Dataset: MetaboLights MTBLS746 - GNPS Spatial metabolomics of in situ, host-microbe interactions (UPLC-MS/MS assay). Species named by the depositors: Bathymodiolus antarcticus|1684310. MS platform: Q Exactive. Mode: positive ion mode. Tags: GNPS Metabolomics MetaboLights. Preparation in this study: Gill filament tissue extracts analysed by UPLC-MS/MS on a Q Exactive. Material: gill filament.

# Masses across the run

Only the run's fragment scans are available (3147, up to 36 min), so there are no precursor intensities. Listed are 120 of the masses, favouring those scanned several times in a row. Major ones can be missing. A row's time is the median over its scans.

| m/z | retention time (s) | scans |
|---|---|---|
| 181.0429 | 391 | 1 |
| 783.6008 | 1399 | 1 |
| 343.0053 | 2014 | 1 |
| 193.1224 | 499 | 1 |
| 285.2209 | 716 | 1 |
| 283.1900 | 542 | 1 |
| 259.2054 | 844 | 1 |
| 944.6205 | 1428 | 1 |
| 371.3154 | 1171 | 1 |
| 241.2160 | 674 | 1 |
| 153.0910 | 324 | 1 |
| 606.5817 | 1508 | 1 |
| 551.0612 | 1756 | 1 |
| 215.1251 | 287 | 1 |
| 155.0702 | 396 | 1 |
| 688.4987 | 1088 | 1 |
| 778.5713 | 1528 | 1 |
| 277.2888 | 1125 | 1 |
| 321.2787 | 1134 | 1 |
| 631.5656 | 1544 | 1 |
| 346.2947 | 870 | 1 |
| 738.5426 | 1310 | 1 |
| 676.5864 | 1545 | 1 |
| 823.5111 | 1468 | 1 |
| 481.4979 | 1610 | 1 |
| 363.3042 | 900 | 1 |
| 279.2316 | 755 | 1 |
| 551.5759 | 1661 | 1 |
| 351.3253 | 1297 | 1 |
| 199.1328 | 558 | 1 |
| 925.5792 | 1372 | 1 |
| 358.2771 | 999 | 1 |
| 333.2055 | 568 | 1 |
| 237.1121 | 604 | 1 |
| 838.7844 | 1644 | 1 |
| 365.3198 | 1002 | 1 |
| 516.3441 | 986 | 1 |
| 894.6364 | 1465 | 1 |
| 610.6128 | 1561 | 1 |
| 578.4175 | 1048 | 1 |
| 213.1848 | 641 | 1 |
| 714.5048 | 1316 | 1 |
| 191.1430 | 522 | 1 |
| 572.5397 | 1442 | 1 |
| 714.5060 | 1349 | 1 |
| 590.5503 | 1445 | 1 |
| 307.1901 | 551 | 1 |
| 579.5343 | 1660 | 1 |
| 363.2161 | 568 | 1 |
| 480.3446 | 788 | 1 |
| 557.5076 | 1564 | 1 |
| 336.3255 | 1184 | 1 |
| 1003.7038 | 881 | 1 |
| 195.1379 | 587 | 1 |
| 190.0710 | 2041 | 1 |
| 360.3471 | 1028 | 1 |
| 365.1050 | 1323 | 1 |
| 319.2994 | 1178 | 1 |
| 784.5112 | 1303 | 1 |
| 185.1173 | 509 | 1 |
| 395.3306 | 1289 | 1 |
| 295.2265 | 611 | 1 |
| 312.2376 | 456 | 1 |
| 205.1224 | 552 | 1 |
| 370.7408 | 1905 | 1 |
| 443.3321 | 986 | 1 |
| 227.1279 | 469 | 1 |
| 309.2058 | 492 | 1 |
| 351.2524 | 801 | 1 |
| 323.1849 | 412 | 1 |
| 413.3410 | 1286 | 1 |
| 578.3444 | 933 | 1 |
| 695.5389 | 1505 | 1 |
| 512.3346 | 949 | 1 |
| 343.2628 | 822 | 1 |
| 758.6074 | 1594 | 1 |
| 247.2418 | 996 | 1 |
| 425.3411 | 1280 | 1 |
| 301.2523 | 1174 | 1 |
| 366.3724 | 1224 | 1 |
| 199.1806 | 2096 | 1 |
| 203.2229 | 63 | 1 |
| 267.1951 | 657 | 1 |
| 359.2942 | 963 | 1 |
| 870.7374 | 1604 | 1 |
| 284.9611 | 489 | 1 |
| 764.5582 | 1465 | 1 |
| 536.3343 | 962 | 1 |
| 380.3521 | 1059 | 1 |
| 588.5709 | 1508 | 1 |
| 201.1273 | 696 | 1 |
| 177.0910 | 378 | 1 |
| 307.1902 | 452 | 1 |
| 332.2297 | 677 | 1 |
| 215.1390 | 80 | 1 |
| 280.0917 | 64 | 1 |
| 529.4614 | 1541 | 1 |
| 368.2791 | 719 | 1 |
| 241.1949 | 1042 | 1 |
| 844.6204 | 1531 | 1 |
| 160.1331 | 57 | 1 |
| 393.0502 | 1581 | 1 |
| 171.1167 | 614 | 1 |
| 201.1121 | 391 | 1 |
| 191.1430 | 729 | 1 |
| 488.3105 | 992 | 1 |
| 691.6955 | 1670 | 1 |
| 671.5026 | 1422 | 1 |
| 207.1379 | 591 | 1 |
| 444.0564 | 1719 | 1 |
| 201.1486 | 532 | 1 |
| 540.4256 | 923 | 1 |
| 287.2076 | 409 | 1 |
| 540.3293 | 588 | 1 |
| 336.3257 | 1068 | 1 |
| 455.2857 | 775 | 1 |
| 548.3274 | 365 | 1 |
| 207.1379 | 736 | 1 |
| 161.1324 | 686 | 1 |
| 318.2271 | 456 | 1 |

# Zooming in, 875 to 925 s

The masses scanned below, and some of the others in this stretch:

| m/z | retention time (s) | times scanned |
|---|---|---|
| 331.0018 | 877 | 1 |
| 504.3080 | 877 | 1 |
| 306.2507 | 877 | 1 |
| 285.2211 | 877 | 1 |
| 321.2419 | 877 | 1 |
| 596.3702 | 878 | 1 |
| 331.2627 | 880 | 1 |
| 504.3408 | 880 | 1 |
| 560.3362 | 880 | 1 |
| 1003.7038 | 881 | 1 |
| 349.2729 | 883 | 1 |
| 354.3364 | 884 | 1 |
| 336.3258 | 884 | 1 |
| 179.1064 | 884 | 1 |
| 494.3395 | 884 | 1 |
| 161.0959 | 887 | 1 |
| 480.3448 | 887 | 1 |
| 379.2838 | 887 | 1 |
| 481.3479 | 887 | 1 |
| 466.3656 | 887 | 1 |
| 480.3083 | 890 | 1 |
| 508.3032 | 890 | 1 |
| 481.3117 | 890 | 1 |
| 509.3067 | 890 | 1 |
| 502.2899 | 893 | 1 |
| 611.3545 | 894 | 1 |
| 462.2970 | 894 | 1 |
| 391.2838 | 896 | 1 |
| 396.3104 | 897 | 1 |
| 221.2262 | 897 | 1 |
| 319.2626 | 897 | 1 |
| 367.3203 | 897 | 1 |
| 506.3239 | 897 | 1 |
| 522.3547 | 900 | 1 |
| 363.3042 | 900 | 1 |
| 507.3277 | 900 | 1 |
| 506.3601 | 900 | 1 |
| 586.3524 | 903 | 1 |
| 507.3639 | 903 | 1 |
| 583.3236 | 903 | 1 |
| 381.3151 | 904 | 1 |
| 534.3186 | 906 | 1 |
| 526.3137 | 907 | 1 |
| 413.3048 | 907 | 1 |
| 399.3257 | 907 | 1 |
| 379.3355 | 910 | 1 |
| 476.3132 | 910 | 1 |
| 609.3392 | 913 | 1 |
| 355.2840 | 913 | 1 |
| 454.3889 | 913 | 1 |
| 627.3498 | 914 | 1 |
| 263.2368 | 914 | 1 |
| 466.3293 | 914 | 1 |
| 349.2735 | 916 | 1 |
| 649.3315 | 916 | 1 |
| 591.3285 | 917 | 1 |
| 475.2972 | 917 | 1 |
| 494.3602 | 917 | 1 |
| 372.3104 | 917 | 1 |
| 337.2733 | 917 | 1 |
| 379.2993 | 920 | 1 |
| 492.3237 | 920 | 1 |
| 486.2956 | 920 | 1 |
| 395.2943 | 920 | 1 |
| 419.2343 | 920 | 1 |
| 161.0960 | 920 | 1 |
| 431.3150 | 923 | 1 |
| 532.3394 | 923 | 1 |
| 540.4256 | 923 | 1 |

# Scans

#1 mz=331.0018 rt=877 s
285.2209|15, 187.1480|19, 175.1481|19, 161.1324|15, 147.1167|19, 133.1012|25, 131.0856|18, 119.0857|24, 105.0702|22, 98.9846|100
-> Fragments with one fitting formula: 119.0857 C9H11+, 105.0702 C8H9+. No formula scored well. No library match.

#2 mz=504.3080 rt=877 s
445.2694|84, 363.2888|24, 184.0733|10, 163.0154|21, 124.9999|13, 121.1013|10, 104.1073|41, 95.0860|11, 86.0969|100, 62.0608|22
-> Composition C25H47NO7P+; not identified further. (p = 0.91). Class: Glycerophospholipids.
Peak assignments: 62.0608 C2H8NO+; 86.0969 C5H12N+; 95.0860 C7H11+; 104.1073 C5H14NO+; 124.9999 C2H6O4P+; 163.0154 C5H8O4P+; 184.0733 C5H15NO4P+

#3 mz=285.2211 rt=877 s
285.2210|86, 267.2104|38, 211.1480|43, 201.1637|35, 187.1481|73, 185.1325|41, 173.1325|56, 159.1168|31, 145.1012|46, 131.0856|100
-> Composition C20H29O+; not identified further. (p = 1.00). Class: Prenol lipids.
Peak assignments: 131.0856 C10H11+ (C10H18O lost); 145.1012 C11H13+ (C9H16O lost); 159.1168 C12H15+ (C8H14O lost); 173.1325 C13H17+ (C7H12O lost); 185.1325 C14H17+ (C6H12O lost); 187.1481 C14H19+ (C6H10O lost); 201.1637 C15H21+ (C5H8O lost); 211.1480 C16H19+ (C4H10O lost); 267.2104 C20H27+ (H2O lost); 285.2210 C20H29O+ precursor

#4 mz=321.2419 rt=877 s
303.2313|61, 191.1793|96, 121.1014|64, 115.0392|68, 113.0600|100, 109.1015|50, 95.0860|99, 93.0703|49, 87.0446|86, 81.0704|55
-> Composition C20H33O3+; not identified further. (p = 0.99).
Peak assignments: 81.0704 C6H9+; 87.0446 C4H7O2+; 93.0703 C7H9+; 95.0860 C7H11+; 109.1015 C8H13+; 113.0600 C6H9O2+; 115.0392 C5H7O3+; 191.1793 C14H23+ (C6H10O3 lost)

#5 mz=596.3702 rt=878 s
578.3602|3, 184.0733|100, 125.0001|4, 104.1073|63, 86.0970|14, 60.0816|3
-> [M+H]+ of LPC 24:6, C32H54NO7P (rule-based lipid annotation).
Peak assignments: 86.0970 C5H12N+; 104.1073 C5H14NO+; 125.0001 C2H6O4P+; 184.0733 C5H15NO4P+

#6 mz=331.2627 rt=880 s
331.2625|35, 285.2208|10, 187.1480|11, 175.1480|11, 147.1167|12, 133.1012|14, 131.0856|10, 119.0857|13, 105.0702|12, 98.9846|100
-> Composition C22H35O2+; not identified further.

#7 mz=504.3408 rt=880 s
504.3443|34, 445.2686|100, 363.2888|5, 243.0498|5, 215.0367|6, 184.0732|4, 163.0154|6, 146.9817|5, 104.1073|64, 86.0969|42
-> A weak lead: LPC O-16:0, C24H52NO6P, [M+Na]+. (p = 0.62).
Peak assignments: 86.0969 C5H12N+; 104.1073 C5H14NO+; 146.9817 C2H5NaO4P+; 445.2686 C21H43NaO6P+ (C3H9N lost); 504.3443 C24H52NNaO6P+ precursor

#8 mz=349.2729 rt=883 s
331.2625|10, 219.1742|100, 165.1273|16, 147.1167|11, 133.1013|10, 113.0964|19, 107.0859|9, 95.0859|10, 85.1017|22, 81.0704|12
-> Tentative composition C22H37O3+. (p = 0.50).
Peak assignments: 81.0704 C6H9+; 85.1017 C6H13+; 95.0859 C7H11+; 107.0859 C8H11+; 113.0964 C7H13O+; 133.1013 C10H13+; 147.1167 C11H15+; 165.1273 C11H17O+ (C11H20O2 lost); 219.1742 C15H23O+ (C7H14O2 lost)

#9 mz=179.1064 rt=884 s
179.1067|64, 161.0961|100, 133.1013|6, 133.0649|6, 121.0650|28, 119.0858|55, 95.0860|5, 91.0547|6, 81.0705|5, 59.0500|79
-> Ion C11H15O2+, likely [M+H]+ of C11H14O2; structure open. (p = 0.96). Class: Organooxygen compounds.
Structure candidates for C11H14O2 [M+H]+, most likely first: 0.31 1-[4-(2-hydroxypropan-2-yl)phenyl]ethanone, CC(=O)c1ccc(C(C)(C)O)cc1; 0.08 1-[3-(2-hydroxypropan-2-yl)phenyl]ethanone, CC(=O)c1cccc(C(C)(C)O)c1; 0.61 other
Peak assignments: 59.0500 C3H7O+ (C8H8O lost); 81.0705 C6H9+ (C5H6O2 lost); 91.0547 C7H7+ (C4H8O2 lost); 95.0860 C7H11+ (C4H4O2 lost); 119.0858 C9H11+ (C2H4O2 lost); 121.0650 C8H9O+ (C3H6O lost); 133.0649 C9H9O+ (C2H6O lost); 133.1013 C10H13+ (CH2O2 lost); 161.0961 C11H13O+ (H2O lost); 179.1067 C11H15O2+ precursor

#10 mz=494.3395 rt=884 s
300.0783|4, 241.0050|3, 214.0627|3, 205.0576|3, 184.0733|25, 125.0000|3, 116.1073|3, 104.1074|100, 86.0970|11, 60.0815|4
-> Formula candidates: C28H49NO4P+, score 0.59. The first would be C28H48NO4P as [M+H]+. Assuming C28H49NO4P+: assigned product ions: 184.0733 C5H15NO4P+, 104.1074 C5H14NO+, 86.0970 C5H12N+. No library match.

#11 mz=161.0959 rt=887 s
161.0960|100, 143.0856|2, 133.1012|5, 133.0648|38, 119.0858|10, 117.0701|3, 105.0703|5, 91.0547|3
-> Composition C11H13O+; not identified further. (p = 1.00).
Peak assignments: 91.0547 C7H7+ (C4H6O lost); 105.0703 C8H9+ (C3H4O lost); 117.0701 C9H9+ (C2H4O lost); 119.0858 C9H11+ (C2H2O lost); 133.0648 C9H9O+ (C2H4 lost); 133.1012 C10H13+ (CO lost); 143.0856 C11H11+ (H2O lost); 161.0960 C11H13O+ precursor

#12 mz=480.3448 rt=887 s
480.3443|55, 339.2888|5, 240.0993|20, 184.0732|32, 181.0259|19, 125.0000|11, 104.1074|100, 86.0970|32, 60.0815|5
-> Ion C24H51NO6P+, likely [M+H]+ of C24H50NO6P; structure open. (p = 0.96). Class: Glycerophospholipids.
Peak assignments: 60.0815 C3H10N+; 86.0970 C5H12N+; 104.1074 C5H14NO+; 125.0000 C2H6O4P+; 181.0259 C5H10O5P+; 184.0732 C5H15NO4P+; 240.0993 C8H19NO5P+; 480.3443 C24H51NO6P+ precursor

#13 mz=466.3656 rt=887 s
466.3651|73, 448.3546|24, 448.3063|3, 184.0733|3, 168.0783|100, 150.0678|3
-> Tentative composition C24H53NO5P+. (p = 0.73).
Peak assignments: 168.0783 C5H15NO3P+; 466.3651 C24H53NO5P+ precursor

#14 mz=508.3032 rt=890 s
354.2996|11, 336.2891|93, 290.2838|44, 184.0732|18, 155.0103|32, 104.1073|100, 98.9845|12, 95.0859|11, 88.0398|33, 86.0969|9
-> Likely the lipid LPS O-18:2 (C24H46NO8P, [M+H]+). (p = 0.81).
Peak assignments: 86.0969 C5H12N+; 88.0398 C3H6NO2+; 95.0859 C7H11+; 98.9845 H4O4P+; 104.1073 C5H14NO+; 155.0103 C3H8O5P+; 184.0732 C5H15NO4P+

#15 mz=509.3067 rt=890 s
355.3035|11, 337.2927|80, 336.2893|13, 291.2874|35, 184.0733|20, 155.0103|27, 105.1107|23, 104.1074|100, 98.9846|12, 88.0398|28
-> Likely the lipid LPS O-18:2 (C24H46NO8P, [M+H]+). What was isolated is the M+1 isotope of that ion. (p = 0.72)

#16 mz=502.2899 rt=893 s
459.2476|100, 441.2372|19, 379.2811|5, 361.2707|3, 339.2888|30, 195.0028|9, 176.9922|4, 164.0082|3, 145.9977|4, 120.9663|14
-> Lipid LPE 18:1 (C23H46NO7P, [M+Na]+), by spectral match. Double-bond position and branching are not determined. (lysophosphatidylethanolamine).
Peak assignments: 145.9977 C2H6NNaO3P+; 164.0082 C2H8NNaO4P+; 176.9922 C3H7NaO5P+; 195.0028 C3H9NaO6P+; 339.2888 C19H40NaO3+ (C4H6NO4P lost)

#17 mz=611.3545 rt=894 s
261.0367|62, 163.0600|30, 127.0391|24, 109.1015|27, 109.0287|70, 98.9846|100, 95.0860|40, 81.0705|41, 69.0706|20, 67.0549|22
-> Fragments with one fitting formula: 127.0391 C6H7O3+, 109.1015 C8H13+, 109.0287 C6H5O2+, 95.0860 C7H11+, 81.0705 C6H9+, 69.0706 C5H9+. Formula candidates: C34H52NaO8+, score 0.24. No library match.

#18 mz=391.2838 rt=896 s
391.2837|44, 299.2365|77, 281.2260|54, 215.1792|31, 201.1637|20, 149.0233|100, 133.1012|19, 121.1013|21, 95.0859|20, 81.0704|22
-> Composition C24H39O4+; not identified further. (p = 0.99).
Peak assignments: 81.0704 C6H9+; 95.0859 C7H11+; 133.1012 C10H13+; 149.0233 C8H5O3+; 201.1637 C15H21+ (C9H18O4 lost); 215.1792 C16H23+ (C8H16O4 lost); 391.2837 C24H39O4+ precursor

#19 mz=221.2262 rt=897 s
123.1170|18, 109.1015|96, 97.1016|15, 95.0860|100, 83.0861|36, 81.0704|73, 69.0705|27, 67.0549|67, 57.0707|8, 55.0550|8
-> Composition C16H29+; not identified further. (p = 1.00).
Peak assignments: 55.0550 C4H7+ (C12H22 lost); 57.0707 C4H9+ (C12H20 lost); 67.0549 C5H7+ (C11H22 lost); 69.0705 C5H9+ (C11H20 lost); 81.0704 C6H9+ (C10H20 lost); 83.0861 C6H11+ (C10H18 lost); 95.0860 C7H11+ (C9H18 lost); 97.1016 C7H13+ (C9H16 lost); 109.1015 C8H13+ (C8H16 lost); 123.1170 C9H15+ (C7H14 lost)

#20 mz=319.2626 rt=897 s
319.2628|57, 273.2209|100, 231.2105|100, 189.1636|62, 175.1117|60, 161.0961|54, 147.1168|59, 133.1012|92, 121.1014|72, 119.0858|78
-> Composition C21H35O2+; not identified further. (p = 0.99).
Peak assignments: 119.0858 C9H11+; 133.1012 C10H13+ (C11H22O2 lost); 147.1168 C11H15+ (C10H20O2 lost); 161.0961 C11H13O+ (C10H22O lost); 175.1117 C12H15O+ (C9H20O lost); 189.1636 C14H21+ (C7H14O2 lost); 231.2105 C17H27+ (C4H8O2 lost); 319.2628 C21H35O2+ precursor

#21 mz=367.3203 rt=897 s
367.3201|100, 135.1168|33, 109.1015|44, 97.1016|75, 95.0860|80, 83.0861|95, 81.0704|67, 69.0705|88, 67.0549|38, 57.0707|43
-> [M+H-H2O]+ of MG 20:1, C23H44O4. (p = 0.93).
Peak assignments: 57.0707 C4H9+; 67.0549 C5H7+; 69.0705 C5H9+; 81.0704 C6H9+; 83.0861 C6H11+; 95.0860 C7H11+; 97.1016 C7H13+; 109.1015 C8H13+; 135.1168 C10H15+; 367.3201 C23H43O3+ precursor

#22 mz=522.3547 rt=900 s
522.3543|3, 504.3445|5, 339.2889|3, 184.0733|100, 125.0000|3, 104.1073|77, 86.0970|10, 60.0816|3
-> Fragments are those of a lysophosphatidylcholine. Mass fits LPC 18:1, C26H52NO7P, as [M+H]+.
Peak assignments: 86.0970 C5H12N+; 104.1073 C5H14NO+; 184.0733 C5H15NO4P+; 504.3445 C26H51NO6P+ (H2O lost); 522.3543 C26H53NO7P+ precursor

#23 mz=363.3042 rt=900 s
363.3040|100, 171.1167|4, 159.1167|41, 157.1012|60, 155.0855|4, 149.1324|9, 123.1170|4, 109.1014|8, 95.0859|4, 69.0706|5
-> Tentative composition C27H39+. (p = 0.87).
Peak assignments: 69.0706 C5H9+; 95.0859 C7H11+; 109.1014 C8H13+; 123.1170 C9H15+; 149.1324 C11H17+; 155.0855 C12H11+; 157.1012 C12H13+; 159.1167 C12H15+; 171.1167 C13H15+ (C14H24 lost); 363.3040 C27H39+ precursor

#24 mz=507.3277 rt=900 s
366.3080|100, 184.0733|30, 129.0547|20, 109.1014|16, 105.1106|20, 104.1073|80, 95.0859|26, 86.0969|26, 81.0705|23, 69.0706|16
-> Tentative composition C25H49NO7P+. What was isolated is the M+1 isotope of that ion. (p = 0.78)

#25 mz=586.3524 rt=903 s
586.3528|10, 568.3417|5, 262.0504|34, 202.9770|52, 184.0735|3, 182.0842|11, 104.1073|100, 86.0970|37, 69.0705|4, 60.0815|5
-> Fragments with one fitting formula: 104.1073 C5H14NO+, 86.0970 C5H12N+. No formula scored well. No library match.

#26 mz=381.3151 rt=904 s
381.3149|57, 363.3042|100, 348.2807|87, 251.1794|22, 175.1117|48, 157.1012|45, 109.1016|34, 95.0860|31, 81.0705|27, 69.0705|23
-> Tentative composition C27H41O+. (p = 0.89). Class: Steroids and steroid derivatives.
Peak assignments: 69.0705 C5H9+; 81.0705 C6H9+; 95.0860 C7H11+; 109.1016 C8H13+; 157.1012 C12H13+; 175.1117 C12H15O+; 251.1794 C19H23+ (C8H18O lost); 381.3149 C27H41O+ precursor

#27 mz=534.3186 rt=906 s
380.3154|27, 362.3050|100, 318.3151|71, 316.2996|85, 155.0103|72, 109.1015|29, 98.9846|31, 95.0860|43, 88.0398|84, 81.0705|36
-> Tentative composition C26H49NO8P+. This spectrum alone may not be enough to confirm it. (p = 0.67).
Structure candidates for C26H48NO8P [M+H]+, most likely first: 0.04 CCCc1oc(CCCCCCCCC(=O)OCC(O)COP(=O)([O-])OCC[N+](C)(C)C)c(C)c1C (in silico); 0.96 other
Peak assignments: 81.0705 C6H9+; 88.0398 C3H6NO2+; 95.0860 C7H11+; 98.9846 H4O4P+; 109.1015 C8H13+; 155.0103 C3H8O5P+

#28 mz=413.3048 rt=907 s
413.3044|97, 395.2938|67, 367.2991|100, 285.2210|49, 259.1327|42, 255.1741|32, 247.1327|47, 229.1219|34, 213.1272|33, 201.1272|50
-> Composition C27H41O3+; not identified further. (p = 0.99).
Peak assignments: 201.1272 C14H17O+; 213.1272 C15H17O+; 247.1327 C15H19O3+ (C12H22 lost); 255.1741 C18H23O+ (C9H18O2 lost); 259.1327 C16H19O3+ (C11H22 lost); 285.2210 C20H29O+ (C7H12O2 lost); 413.3044 C27H41O3+ precursor

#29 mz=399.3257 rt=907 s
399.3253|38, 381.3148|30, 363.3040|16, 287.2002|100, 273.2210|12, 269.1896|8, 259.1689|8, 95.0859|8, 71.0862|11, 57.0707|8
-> Composition C27H43O2+; not identified further.

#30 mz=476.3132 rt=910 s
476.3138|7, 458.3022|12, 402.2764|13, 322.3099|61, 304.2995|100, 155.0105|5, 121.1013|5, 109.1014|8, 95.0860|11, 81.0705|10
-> Composition C24H47NO6P+; not identified further.

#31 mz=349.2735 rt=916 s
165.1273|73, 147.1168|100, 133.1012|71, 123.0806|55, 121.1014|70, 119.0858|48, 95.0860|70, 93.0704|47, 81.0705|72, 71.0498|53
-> Composition C22H37O3+; not identified further. (p = 0.99).
Peak assignments: 71.0498 C4H7O+; 81.0705 C6H9+; 93.0704 C7H9+; 95.0860 C7H11+; 119.0858 C9H11+; 123.0806 C8H11O+; 133.1012 C10H13+; 147.1168 C11H15+; 165.1273 C11H17O+ (C11H20O2 lost)

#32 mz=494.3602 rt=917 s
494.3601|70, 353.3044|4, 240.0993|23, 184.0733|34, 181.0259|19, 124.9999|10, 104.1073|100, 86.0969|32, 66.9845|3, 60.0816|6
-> Ion C25H53NO6P+, likely [M+H]+ of C25H52NO6P; structure open. (p = 0.96). Class: Glycerophospholipids.
Peak assignments: 60.0816 C3H10N+; 86.0969 C5H12N+; 104.1073 C5H14NO+; 124.9999 C2H6O4P+; 181.0259 C5H10O5P+; 184.0733 C5H15NO4P+; 240.0993 C8H19NO5P+; 494.3601 C25H53NO6P+ precursor

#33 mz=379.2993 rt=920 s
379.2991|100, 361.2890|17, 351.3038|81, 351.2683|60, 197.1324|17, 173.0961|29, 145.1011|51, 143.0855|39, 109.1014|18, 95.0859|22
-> Ion C27H39O+, likely [M+H-2H2O]+ of C27H42O3; structure open. (p = 0.73).
Peak assignments: 95.0859 C7H11+; 109.1014 C8H13+; 143.0855 C11H11+; 145.1011 C11H13+; 173.0961 C12H13O+; 197.1324 C15H17+ (C12H22O lost); 351.2683 C25H35O+ (C2H4 lost); 361.2890 C27H37+ (H2O lost); 379.2991 C27H39O+ precursor

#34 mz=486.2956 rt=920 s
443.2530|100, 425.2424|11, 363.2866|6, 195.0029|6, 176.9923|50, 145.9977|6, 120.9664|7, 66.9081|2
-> [M+Na]+ of LPE O-18:2, C23H46NO6P. (p = 0.90).
Peak assignments: 145.9977 C2H6NNaO3P+; 176.9923 C3H7NaO5P+; 195.0029 C3H9NaO6P+; 425.2424 C21H39NaO5P+ (C2H7NO lost); 443.2530 C21H41NaO6P+ (C2H5N lost)

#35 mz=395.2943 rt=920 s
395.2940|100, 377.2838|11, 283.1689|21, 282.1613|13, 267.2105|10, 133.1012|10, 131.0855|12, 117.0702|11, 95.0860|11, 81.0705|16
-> Composition C27H39O2+; not identified further. (p = 1.00).
Peak assignments: 81.0705 C6H9+; 95.0860 C7H11+; 117.0702 C9H9+; 131.0855 C10H11+; 133.1012 C10H13+; 267.2105 C20H27+ (C7H12O2 lost); 282.1613 C19H22O2+•; 377.2838 C27H37O+ (H2O lost); 395.2940 C27H39O2+ precursor

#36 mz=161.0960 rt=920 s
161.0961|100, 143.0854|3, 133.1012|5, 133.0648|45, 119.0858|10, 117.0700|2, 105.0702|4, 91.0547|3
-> Composition C11H13O+; not identified further. (p = 1.00).
Peak assignments: 91.0547 C7H7+ (C4H6O lost); 105.0702 C8H9+ (C3H4O lost); 117.0700 C9H9+ (C2H4O lost); 119.0858 C9H11+ (C2H2O lost); 133.0648 C9H9O+ (C2H4 lost); 133.1012 C10H13+ (CO lost); 143.0854 C11H11+ (H2O lost); 161.0961 C11H13O+ precursor

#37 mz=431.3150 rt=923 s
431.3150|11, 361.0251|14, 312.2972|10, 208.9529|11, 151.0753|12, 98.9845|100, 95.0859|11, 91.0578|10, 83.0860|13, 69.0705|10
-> Tentative composition C27H43O4+. Some main peaks are unassigned, so the spectrum may be mixed.

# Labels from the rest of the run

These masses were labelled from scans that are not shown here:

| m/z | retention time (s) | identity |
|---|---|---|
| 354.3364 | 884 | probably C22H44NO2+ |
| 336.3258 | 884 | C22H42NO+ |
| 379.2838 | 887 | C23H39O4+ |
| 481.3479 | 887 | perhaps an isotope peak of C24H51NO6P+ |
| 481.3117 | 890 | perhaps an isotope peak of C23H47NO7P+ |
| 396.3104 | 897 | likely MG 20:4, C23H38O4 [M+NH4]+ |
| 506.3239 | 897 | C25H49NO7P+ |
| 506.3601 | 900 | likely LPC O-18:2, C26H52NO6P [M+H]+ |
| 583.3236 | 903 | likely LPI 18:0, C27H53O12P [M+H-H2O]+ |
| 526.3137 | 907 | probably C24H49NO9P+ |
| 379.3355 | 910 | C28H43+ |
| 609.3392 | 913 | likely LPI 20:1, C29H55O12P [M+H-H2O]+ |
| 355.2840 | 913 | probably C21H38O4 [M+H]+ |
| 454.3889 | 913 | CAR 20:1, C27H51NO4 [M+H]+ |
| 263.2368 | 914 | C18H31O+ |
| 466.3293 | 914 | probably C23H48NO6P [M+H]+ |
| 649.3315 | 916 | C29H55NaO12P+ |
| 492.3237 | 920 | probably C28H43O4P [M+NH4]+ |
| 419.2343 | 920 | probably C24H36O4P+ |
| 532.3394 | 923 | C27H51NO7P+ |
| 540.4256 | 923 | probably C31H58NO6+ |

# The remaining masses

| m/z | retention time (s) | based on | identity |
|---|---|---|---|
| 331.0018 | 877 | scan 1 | unlabelled |
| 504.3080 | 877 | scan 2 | C25H47NO7P+ |
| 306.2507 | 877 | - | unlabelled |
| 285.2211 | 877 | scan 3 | C20H29O+ |
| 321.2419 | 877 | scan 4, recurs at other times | C20H33O3+ (perhaps background, or a peak's tail) |
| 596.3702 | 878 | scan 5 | LPC 24:6, C32H54NO7P [M+H]+ |
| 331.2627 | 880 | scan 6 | probably C22H35O2+ |
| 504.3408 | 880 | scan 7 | tentatively LPC O-16:0, C24H52NO6P [M+Na]+ |
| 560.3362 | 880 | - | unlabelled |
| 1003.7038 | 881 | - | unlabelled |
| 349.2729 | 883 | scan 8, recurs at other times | tentatively C22H37O3+ (perhaps background, or a peak's tail) |
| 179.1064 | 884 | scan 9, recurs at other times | probably C11H14O2 [M+H]+ (perhaps background, or a peak's tail) |
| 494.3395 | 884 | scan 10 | unlabelled |
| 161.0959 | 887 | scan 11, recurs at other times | C11H13O+ (perhaps background, or a peak's tail) |
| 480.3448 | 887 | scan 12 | probably C24H50NO6P [M+H]+ |
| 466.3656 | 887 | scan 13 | tentatively C24H53NO5P+ |
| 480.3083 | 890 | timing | probably [M+H]+ of the molecule that gives 502.2899 (putatively LPE 18:1) |
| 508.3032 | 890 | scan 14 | likely LPS O-18:2, C24H46NO8P [M+H]+ |
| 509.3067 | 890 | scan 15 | perhaps an isotope peak of C24H47NO8P+ |
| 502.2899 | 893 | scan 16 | putatively LPE 18:1, C23H46NO7P [M+Na]+ |
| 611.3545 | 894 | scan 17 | unlabelled |
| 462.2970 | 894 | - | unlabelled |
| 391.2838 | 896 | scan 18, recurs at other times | C24H39O4+ (perhaps background, or a peak's tail) |
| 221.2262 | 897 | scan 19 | C16H29+ |
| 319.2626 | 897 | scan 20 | C21H35O2+ |
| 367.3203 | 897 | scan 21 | MG 20:1, C23H44O4 [M+H-H2O]+ |
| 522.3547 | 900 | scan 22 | LPC 18:1, C26H52NO7P [M+H]+ |
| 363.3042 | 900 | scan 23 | tentatively C27H39+ |
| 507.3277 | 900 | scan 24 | perhaps an isotope peak of C25H49NO7P+ |
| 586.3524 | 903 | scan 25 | unlabelled |
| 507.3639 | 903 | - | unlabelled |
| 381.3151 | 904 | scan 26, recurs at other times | tentatively C27H41O+ (perhaps background, or a peak's tail) |
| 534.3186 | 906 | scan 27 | tentatively C26H49NO8P+ |
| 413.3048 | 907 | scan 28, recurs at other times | C27H41O3+ (perhaps background, or a peak's tail) |
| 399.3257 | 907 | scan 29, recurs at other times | probably C27H43O2+ (perhaps background, or a peak's tail) |
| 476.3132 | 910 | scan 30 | probably C24H47NO6P+ |
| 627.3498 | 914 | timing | probably [M+H]+ of the molecule that gives 609.3392 (likely LPI 20:1) |
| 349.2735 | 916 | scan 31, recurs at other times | C22H37O3+ (perhaps background, or a peak's tail) |
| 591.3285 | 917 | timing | probably [M+H-2H2O]+ of the molecule that gives 609.3392 (likely LPI 20:1) |
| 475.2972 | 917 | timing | probably [M+H]+ of the molecule that gives 492.3237 (C28H43O4P) |
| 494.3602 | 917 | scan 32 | probably C25H52NO6P [M+H]+ |
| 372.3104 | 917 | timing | probably [M+NH4]+ of the molecule that gives 355.2840 (C21H38O4) |
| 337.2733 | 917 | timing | probably [M+H-H2O]+ of the molecule that gives 355.2840 (C21H38O4) |
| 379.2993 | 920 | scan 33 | probably C27H42O3 [M+H-2H2O]+ |
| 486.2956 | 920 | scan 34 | LPE O-18:2, C23H46NO6P [M+Na]+ |
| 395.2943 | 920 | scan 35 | C27H39O2+ |
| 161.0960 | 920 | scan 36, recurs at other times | C11H13O+ (perhaps background, or a peak's tail) |
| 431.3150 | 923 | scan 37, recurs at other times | tentatively C27H43O4+ (the spectrum may be mixed) (perhaps background, or a peak's tail) |

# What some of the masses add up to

- At 893 s, 2 masses probably come from one molecule, putatively LPE 18:1 (C23H46NO7P): 502.2899 [M+Na]+ and 480.3083 [M+H]+.
- At 913 s, 3 masses probably come from one molecule, likely LPI 20:1 (C29H55O12P): 609.3392 [M+H-H2O]+, 627.3498 [M+H]+ and 591.3285 [M+H-2H2O]+.
- At 913 s, 3 masses probably come from one molecule, C21H38O4: 355.2840 [M+H]+, 372.3104 [M+NH4]+ and 337.2733 [M+H-H2O]+.
- At 920 s, 2 masses probably come from one molecule, C28H43O4P: 492.3237 [M+NH4]+ and 475.2972 [M+H]+.